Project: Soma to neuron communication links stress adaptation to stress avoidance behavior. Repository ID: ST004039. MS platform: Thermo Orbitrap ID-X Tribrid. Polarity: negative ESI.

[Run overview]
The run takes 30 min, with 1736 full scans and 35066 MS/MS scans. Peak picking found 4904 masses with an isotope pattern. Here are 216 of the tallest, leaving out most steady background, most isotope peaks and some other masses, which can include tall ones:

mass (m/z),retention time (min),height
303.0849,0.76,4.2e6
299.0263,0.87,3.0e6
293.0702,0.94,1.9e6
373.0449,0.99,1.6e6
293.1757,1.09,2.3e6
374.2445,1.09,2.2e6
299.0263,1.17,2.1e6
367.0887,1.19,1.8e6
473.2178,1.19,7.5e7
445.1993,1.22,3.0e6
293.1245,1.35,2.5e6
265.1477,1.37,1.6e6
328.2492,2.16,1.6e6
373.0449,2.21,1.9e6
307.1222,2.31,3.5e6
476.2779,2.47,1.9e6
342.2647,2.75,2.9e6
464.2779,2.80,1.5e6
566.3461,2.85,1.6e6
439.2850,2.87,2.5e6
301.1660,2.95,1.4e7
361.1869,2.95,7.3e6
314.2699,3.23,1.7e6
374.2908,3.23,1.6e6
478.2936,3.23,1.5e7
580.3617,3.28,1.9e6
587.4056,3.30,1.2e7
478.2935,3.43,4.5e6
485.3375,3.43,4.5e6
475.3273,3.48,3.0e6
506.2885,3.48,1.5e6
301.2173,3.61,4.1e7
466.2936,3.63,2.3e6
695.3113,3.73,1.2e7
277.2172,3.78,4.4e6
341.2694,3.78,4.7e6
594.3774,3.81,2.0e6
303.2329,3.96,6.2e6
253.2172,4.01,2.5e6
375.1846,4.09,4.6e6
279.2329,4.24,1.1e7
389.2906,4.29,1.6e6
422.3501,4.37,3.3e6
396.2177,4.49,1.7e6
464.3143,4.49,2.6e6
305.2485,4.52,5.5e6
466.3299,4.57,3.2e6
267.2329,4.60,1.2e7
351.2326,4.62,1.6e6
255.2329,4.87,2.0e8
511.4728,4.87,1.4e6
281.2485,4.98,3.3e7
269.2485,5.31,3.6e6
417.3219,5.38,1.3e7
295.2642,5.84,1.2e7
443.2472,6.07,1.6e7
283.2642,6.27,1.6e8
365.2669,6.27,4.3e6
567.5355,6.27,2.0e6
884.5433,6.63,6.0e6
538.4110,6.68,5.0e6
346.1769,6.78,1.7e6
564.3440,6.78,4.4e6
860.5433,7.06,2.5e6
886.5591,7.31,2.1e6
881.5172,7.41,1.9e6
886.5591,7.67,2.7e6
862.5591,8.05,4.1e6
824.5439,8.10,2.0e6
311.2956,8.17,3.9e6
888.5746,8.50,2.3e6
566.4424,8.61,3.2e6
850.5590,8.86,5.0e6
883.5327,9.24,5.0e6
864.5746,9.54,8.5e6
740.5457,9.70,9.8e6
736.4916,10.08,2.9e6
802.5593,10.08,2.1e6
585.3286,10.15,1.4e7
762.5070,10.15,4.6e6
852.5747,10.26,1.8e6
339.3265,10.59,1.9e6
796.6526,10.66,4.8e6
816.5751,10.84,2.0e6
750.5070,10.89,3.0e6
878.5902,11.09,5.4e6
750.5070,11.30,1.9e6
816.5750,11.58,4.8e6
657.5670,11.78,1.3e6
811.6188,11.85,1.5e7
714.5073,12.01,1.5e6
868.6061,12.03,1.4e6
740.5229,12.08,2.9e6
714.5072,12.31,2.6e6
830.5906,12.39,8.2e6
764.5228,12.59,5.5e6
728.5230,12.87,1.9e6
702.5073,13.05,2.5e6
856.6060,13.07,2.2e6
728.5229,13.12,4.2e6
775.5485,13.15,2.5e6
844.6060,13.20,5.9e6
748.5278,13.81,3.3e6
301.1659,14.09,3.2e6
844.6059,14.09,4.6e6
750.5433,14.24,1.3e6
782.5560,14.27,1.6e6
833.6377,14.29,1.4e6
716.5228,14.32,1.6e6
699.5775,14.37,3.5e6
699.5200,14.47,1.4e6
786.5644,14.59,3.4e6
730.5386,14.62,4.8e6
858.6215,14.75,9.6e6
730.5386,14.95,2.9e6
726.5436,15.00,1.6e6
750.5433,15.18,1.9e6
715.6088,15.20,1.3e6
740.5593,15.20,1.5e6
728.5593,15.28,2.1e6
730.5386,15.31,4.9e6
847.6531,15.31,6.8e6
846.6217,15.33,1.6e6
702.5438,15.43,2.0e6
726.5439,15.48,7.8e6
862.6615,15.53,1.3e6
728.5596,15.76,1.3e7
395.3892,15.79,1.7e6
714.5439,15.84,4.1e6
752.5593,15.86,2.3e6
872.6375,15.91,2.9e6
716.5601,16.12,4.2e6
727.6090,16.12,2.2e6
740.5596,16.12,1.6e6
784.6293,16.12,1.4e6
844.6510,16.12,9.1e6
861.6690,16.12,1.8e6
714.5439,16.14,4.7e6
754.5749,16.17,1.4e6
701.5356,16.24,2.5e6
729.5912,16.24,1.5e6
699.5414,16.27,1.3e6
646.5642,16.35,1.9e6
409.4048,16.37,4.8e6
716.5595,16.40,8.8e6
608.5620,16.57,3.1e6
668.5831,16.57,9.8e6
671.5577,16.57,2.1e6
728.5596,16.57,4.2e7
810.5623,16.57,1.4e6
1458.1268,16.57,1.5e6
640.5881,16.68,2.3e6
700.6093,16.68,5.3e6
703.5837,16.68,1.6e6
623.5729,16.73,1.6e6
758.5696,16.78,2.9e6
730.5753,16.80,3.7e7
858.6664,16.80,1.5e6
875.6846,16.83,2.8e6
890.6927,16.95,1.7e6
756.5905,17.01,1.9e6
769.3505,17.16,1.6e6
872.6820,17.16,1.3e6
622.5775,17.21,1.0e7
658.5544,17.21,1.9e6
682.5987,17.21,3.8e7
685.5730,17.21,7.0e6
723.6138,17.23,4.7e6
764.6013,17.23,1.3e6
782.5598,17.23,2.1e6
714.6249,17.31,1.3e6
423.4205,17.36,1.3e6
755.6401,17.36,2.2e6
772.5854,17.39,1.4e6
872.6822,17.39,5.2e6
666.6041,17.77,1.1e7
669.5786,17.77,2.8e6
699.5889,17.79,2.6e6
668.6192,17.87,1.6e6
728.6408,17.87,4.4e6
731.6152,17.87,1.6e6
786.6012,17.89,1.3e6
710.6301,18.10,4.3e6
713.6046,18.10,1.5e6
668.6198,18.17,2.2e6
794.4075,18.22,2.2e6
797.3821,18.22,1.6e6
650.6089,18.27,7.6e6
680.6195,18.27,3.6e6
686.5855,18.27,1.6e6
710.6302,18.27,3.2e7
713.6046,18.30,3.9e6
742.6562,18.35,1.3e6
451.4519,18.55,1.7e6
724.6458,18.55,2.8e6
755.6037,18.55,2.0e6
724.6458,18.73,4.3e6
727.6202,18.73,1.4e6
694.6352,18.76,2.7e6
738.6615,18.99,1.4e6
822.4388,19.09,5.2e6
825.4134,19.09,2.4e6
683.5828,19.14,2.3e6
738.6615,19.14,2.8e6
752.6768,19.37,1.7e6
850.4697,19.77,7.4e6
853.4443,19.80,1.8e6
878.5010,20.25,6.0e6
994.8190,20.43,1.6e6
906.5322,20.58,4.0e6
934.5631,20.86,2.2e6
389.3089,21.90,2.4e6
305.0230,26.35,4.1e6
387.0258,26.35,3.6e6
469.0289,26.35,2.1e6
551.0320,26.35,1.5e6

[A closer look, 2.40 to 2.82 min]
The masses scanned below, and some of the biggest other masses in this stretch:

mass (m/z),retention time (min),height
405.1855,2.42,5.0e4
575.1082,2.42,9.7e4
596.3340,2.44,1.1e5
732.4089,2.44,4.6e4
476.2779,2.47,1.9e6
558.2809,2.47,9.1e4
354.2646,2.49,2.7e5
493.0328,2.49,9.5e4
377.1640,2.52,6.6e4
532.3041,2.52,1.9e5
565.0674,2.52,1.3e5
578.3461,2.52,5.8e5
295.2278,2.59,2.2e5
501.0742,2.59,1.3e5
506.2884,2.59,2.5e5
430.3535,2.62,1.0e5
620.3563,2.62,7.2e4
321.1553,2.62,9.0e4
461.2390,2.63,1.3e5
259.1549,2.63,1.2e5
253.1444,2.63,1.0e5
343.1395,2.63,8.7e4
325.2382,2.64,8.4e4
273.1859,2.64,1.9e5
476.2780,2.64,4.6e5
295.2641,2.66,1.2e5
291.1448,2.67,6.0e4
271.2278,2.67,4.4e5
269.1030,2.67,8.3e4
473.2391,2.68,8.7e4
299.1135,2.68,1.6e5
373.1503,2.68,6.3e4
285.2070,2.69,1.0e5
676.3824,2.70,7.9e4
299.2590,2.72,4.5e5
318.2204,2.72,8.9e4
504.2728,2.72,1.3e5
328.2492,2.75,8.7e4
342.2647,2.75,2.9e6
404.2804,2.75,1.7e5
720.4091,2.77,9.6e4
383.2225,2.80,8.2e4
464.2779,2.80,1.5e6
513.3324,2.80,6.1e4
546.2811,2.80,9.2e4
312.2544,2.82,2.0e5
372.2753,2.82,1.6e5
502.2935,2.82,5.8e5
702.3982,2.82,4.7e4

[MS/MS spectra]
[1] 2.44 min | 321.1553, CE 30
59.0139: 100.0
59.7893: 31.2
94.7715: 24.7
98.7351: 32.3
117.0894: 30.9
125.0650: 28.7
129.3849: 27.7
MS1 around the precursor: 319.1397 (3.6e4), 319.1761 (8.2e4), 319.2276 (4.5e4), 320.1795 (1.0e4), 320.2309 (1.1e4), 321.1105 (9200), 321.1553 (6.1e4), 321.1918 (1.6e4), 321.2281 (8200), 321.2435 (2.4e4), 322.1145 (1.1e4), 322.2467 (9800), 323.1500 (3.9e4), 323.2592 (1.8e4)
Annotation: Tentative composition C14H25O8-. Much of the strong signal is not assigned to this ion.

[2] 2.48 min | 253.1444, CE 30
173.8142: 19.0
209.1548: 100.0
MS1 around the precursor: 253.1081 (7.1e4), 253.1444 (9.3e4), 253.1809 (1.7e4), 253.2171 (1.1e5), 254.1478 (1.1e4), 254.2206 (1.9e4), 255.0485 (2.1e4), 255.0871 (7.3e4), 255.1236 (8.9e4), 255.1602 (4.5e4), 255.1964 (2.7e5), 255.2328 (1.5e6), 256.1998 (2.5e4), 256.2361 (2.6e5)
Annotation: C14H21O4-; most likely C14H22O4 as [M-H]-. No structure assigned. A better scan would help confirm this. Confidence 0.74. The spectrum may be mixed.
Chance of each structure for C14H22O4 [M-H]-: C=C1C(=O)OC(CCCCCCCC)C1C(=O)O 0.25; not listed 0.75
Fragment ions: m/z 209.1548 C13H21O2- (loss of CO2)

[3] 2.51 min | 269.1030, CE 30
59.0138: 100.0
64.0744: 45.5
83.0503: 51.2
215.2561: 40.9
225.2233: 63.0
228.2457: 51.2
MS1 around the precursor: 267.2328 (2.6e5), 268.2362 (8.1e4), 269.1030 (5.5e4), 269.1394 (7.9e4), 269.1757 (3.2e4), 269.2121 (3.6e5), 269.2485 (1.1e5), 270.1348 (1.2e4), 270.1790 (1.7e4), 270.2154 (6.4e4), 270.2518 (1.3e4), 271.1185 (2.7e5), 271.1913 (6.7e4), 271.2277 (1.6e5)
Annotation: Tentative composition C13H17O6-. The spectrum may be mixed.

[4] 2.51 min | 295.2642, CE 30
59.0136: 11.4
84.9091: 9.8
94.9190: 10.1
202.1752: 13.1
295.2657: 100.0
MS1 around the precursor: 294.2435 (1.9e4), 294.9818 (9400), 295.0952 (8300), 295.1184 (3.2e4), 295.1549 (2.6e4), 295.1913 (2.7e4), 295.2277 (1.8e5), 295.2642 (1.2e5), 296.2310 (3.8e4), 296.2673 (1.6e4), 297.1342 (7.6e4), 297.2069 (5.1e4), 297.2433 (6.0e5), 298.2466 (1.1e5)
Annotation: Tentative composition C19H35O2-. A better scan would help confirm this. The spectrum may be mixed.

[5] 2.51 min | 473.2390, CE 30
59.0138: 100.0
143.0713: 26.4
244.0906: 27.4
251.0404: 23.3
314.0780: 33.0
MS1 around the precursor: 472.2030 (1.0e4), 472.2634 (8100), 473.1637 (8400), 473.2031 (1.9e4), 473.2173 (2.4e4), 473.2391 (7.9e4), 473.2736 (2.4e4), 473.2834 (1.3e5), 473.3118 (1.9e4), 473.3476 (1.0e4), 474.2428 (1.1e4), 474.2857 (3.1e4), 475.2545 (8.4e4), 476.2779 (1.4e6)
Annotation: Tentative composition C23H37O10-. This ion alone may not settle the call. Confidence 0.67. The spectrum may be mixed.
Fragment ions: m/z 59.0138 C2H3O2-; m/z 143.0713 C7H11O3-; m/z 251.0404 C8H11O9-

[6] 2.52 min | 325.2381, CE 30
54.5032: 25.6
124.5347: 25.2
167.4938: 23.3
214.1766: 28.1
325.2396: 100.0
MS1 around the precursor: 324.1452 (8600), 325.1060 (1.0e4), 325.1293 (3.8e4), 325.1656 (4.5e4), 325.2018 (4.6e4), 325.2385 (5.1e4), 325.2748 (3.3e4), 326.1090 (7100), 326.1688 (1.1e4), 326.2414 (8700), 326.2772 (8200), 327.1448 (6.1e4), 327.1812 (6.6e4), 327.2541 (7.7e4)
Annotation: The ion is C19H33O4-. A better scan would help confirm this. The spectrum may be mixed.

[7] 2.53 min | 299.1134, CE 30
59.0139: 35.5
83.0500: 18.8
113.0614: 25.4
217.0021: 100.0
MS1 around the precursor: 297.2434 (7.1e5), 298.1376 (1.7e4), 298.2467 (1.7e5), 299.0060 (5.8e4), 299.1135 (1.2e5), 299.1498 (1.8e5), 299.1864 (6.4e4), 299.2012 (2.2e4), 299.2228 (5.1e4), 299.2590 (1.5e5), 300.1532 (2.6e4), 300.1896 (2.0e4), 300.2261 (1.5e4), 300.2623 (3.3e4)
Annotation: Tentative composition C14H19O7-. The spectrum may be mixed.

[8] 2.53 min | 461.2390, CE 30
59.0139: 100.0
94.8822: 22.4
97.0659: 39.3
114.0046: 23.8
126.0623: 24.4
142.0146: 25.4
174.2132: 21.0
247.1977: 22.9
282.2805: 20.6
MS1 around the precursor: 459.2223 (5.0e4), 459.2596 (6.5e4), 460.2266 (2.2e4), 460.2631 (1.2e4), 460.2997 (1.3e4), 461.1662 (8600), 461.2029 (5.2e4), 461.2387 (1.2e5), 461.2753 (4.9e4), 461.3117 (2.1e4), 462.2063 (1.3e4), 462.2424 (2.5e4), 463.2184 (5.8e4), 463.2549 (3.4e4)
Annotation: Tentative composition C22H37O10-. Much of the strong signal is not assigned to this ion. The spectrum may be mixed.

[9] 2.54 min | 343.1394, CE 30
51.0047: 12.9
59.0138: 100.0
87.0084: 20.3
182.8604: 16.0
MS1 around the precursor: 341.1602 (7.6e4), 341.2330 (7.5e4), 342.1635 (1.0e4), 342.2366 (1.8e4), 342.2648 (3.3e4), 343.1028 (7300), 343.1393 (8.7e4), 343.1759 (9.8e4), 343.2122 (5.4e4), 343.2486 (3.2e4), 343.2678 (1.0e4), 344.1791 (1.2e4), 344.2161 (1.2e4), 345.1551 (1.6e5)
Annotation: Tentative composition C16H23O8-. Confidence 0.89. The spectrum may be mixed.
Fragment ions: m/z 59.0138 C2H3O2-; m/z 87.0084 C3H3O3-

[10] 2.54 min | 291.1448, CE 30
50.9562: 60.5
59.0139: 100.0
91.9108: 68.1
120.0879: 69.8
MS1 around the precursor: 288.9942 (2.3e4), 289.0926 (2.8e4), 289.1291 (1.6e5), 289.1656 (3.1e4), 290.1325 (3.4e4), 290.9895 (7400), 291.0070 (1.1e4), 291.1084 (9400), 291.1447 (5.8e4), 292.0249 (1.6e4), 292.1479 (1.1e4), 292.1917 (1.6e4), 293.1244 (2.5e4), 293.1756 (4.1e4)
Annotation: The ion is C13H23O7-. This ion alone may not settle the call. Much of the strong signal is not assigned to this ion.

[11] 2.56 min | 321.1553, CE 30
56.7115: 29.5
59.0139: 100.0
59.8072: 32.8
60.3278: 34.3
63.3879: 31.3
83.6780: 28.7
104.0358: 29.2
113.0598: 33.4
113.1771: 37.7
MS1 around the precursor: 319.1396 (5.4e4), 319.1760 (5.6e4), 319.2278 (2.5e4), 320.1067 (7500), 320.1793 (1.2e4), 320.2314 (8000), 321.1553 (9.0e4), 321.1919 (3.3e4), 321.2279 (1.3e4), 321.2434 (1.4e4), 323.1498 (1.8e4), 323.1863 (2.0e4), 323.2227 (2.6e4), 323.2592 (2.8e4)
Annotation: Tentative composition C14H25O8-. Much of the strong signal is not assigned to this ion.

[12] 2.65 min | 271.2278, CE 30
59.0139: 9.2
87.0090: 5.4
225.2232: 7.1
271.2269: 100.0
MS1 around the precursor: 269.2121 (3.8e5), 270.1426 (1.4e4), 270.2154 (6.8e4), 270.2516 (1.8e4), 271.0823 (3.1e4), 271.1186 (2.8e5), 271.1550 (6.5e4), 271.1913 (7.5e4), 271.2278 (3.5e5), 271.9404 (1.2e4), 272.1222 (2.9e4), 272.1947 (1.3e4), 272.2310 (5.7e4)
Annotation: The ion is C16H31O3-. Confidence 0.99.
Fragment ions: m/z 59.0139 C2H3O2-; m/z 87.0090 C3H3O3-; m/z 225.2232 C15H29O- (loss of CH2O2); m/z 271.2269 precursor

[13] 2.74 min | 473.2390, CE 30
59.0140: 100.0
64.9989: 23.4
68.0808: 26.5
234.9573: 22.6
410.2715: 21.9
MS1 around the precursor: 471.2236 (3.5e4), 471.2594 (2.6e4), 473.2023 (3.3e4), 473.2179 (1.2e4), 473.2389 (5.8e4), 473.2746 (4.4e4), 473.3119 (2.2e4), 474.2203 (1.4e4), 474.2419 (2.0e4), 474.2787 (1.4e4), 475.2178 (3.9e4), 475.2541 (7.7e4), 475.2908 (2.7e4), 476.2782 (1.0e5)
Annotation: Tentative composition C23H37O10-. This ion alone may not settle the call. Confidence 0.72. The spectrum may be mixed.
Fragment ions: m/z 59.0140 C2H3O2-

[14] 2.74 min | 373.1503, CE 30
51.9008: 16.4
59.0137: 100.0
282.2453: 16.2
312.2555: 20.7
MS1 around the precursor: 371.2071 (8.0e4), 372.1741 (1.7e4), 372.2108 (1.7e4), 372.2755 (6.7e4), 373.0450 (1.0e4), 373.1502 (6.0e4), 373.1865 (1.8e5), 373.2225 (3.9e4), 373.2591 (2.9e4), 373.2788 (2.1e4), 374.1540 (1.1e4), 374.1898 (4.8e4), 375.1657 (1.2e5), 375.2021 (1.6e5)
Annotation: Tentative composition C17H25O9-. Confidence 0.87. The spectrum may be mixed.
Fragment ions: m/z 59.0137 C2H3O2-

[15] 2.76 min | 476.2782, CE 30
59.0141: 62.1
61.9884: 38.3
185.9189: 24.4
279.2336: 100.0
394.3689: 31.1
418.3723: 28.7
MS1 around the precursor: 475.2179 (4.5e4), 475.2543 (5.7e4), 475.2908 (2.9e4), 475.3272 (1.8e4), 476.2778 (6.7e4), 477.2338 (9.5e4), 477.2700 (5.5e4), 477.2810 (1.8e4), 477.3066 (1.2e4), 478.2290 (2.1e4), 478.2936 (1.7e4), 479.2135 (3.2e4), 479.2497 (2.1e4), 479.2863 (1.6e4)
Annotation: Tentative composition C23H43NO7P-. Confidence 0.52.
Fragment ions: m/z 59.0141 C2H3O2-; m/z 279.2336 C18H31O2-

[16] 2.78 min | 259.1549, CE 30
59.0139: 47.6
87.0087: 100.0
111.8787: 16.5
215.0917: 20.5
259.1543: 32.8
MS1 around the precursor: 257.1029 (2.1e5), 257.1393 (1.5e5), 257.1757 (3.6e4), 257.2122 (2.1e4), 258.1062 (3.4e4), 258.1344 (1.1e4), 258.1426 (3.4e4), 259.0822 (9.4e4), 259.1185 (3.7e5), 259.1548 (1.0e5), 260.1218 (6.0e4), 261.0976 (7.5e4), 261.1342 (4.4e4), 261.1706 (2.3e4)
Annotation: C13H23O5-; most likely C13H24O5 as [M-H]-. No structure assigned. Confidence 0.80. The spectrum may be mixed.
Fragment ions: m/z 59.0139 C2H3O2-; m/z 87.0087 C3H3O3-; m/z 215.0917 C10H15O5- (loss of C3H8); m/z 259.1543 precursor

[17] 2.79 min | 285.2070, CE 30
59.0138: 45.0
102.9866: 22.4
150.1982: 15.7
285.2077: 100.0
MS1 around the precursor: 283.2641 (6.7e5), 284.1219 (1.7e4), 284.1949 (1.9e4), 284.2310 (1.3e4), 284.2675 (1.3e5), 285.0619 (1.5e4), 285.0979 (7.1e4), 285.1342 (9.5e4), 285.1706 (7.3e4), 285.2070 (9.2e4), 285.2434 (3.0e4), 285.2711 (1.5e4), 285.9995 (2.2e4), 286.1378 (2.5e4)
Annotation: C16H29O4-; most likely C16H30O4 as [M-H]-. No structure assigned. Confidence 0.71. The spectrum may be mixed.
Fragment ions: m/z 59.0138 C2H3O2-; m/z 285.2077 precursor

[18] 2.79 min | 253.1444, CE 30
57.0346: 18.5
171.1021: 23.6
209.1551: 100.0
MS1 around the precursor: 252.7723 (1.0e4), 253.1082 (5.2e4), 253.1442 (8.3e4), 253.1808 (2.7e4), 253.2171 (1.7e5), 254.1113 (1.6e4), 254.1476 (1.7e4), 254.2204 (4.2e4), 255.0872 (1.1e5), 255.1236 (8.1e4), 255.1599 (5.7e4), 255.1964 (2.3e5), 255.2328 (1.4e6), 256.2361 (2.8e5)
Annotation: Tentatively C=C1C(=O)OC(CCCCCCCC)C1C(=O)O or a related isomer (C14H22O4, [M-H]-). Confidence 0.59. The spectrum may be mixed.
Chance of each structure for C14H22O4 [M-H]-: C=C1C(=O)OC(CCCCCCCC)C1C(=O)O 0.21; not listed 0.79
Fragment ions: m/z 57.0346 C3H5O-; m/z 171.1021 C9H15O3- (loss of C5H6O); m/z 209.1551 C13H21O2- (loss of CO2)

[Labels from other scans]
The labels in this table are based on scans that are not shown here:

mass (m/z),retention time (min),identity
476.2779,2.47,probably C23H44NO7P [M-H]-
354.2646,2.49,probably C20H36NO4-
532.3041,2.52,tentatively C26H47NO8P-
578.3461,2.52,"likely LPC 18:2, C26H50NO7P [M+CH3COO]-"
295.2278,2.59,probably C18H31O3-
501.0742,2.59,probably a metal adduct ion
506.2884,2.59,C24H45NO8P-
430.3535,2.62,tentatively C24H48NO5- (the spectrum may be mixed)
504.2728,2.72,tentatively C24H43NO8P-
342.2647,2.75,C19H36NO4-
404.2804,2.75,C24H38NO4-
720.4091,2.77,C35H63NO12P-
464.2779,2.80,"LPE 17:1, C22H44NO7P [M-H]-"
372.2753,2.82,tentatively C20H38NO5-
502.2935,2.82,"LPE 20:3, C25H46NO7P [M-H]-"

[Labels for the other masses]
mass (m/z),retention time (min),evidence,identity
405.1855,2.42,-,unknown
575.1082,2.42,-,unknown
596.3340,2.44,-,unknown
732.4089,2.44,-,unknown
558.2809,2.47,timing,probably [M-H+CH3COONa]- of the molecule that gives 476.2779 (C23H44NO7P)
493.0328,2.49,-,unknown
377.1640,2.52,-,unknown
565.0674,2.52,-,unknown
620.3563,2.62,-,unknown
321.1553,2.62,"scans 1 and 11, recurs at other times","tentatively C14H25O8- (the spectrum may be mixed) (perhaps background, or a peak's tail)"
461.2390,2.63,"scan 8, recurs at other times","tentatively C22H37O10- (the spectrum may be mixed) (perhaps background, or a peak's tail)"
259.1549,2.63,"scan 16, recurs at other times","probably C13H24O5 [M-H]- (the spectrum may be mixed) (perhaps background, or a peak's tail)"
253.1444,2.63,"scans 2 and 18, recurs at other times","tentatively C=C1C(=O)OC(CCCCCCCC)C1C(=O)O or an isomer, C14H22O4 [M-H]- (the spectrum may be mixed) (perhaps background, or a peak's tail)"
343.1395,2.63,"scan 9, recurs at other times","tentatively C16H23O8- (the spectrum may be mixed) (perhaps background, or a peak's tail)"
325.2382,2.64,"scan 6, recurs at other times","probably C19H33O4- (the spectrum may be mixed) (perhaps background, or a peak's tail)"
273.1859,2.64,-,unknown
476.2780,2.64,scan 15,tentatively C23H43NO7P-
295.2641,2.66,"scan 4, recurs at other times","tentatively C19H35O2- (the spectrum may be mixed) (perhaps background, or a peak's tail)"
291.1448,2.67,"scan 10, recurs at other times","probably C13H23O7- (the spectrum may be mixed) (perhaps background, or a peak's tail)"
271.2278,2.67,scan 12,C16H31O3-
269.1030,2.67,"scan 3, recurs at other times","tentatively C13H17O6- (the spectrum may be mixed) (perhaps background, or a peak's tail)"
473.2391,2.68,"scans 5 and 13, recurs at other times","tentatively C23H37O10- (the spectrum may be mixed) (perhaps background, or a peak's tail)"
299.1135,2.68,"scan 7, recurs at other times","tentatively C14H19O7- (the spectrum may be mixed) (perhaps background, or a peak's tail)"
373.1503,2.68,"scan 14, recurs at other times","tentatively C17H25O9- (the spectrum may be mixed) (perhaps background, or a peak's tail)"
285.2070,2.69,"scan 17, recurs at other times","probably C16H30O4 [M-H]- (the spectrum may be mixed) (perhaps background, or a peak's tail)"
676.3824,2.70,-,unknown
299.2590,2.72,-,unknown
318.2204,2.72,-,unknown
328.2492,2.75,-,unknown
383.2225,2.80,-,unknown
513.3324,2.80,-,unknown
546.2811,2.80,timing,probably [M-H+CH3COONa]- of the molecule that gives 464.2779 (LPE 17:1)
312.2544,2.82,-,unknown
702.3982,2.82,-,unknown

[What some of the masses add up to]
- At 2.47 min, 2 masses probably come from one molecule, C23H44NO7P: 476.2779 [M-H]- and 558.2809 [M-H+CH3COONa]-.
- At 2.80 min, 2 masses probably come from one molecule, LPE 17:1 (C22H44NO7P): 464.2779 [M-H]- and 546.2811 [M-H+CH3COONa]-.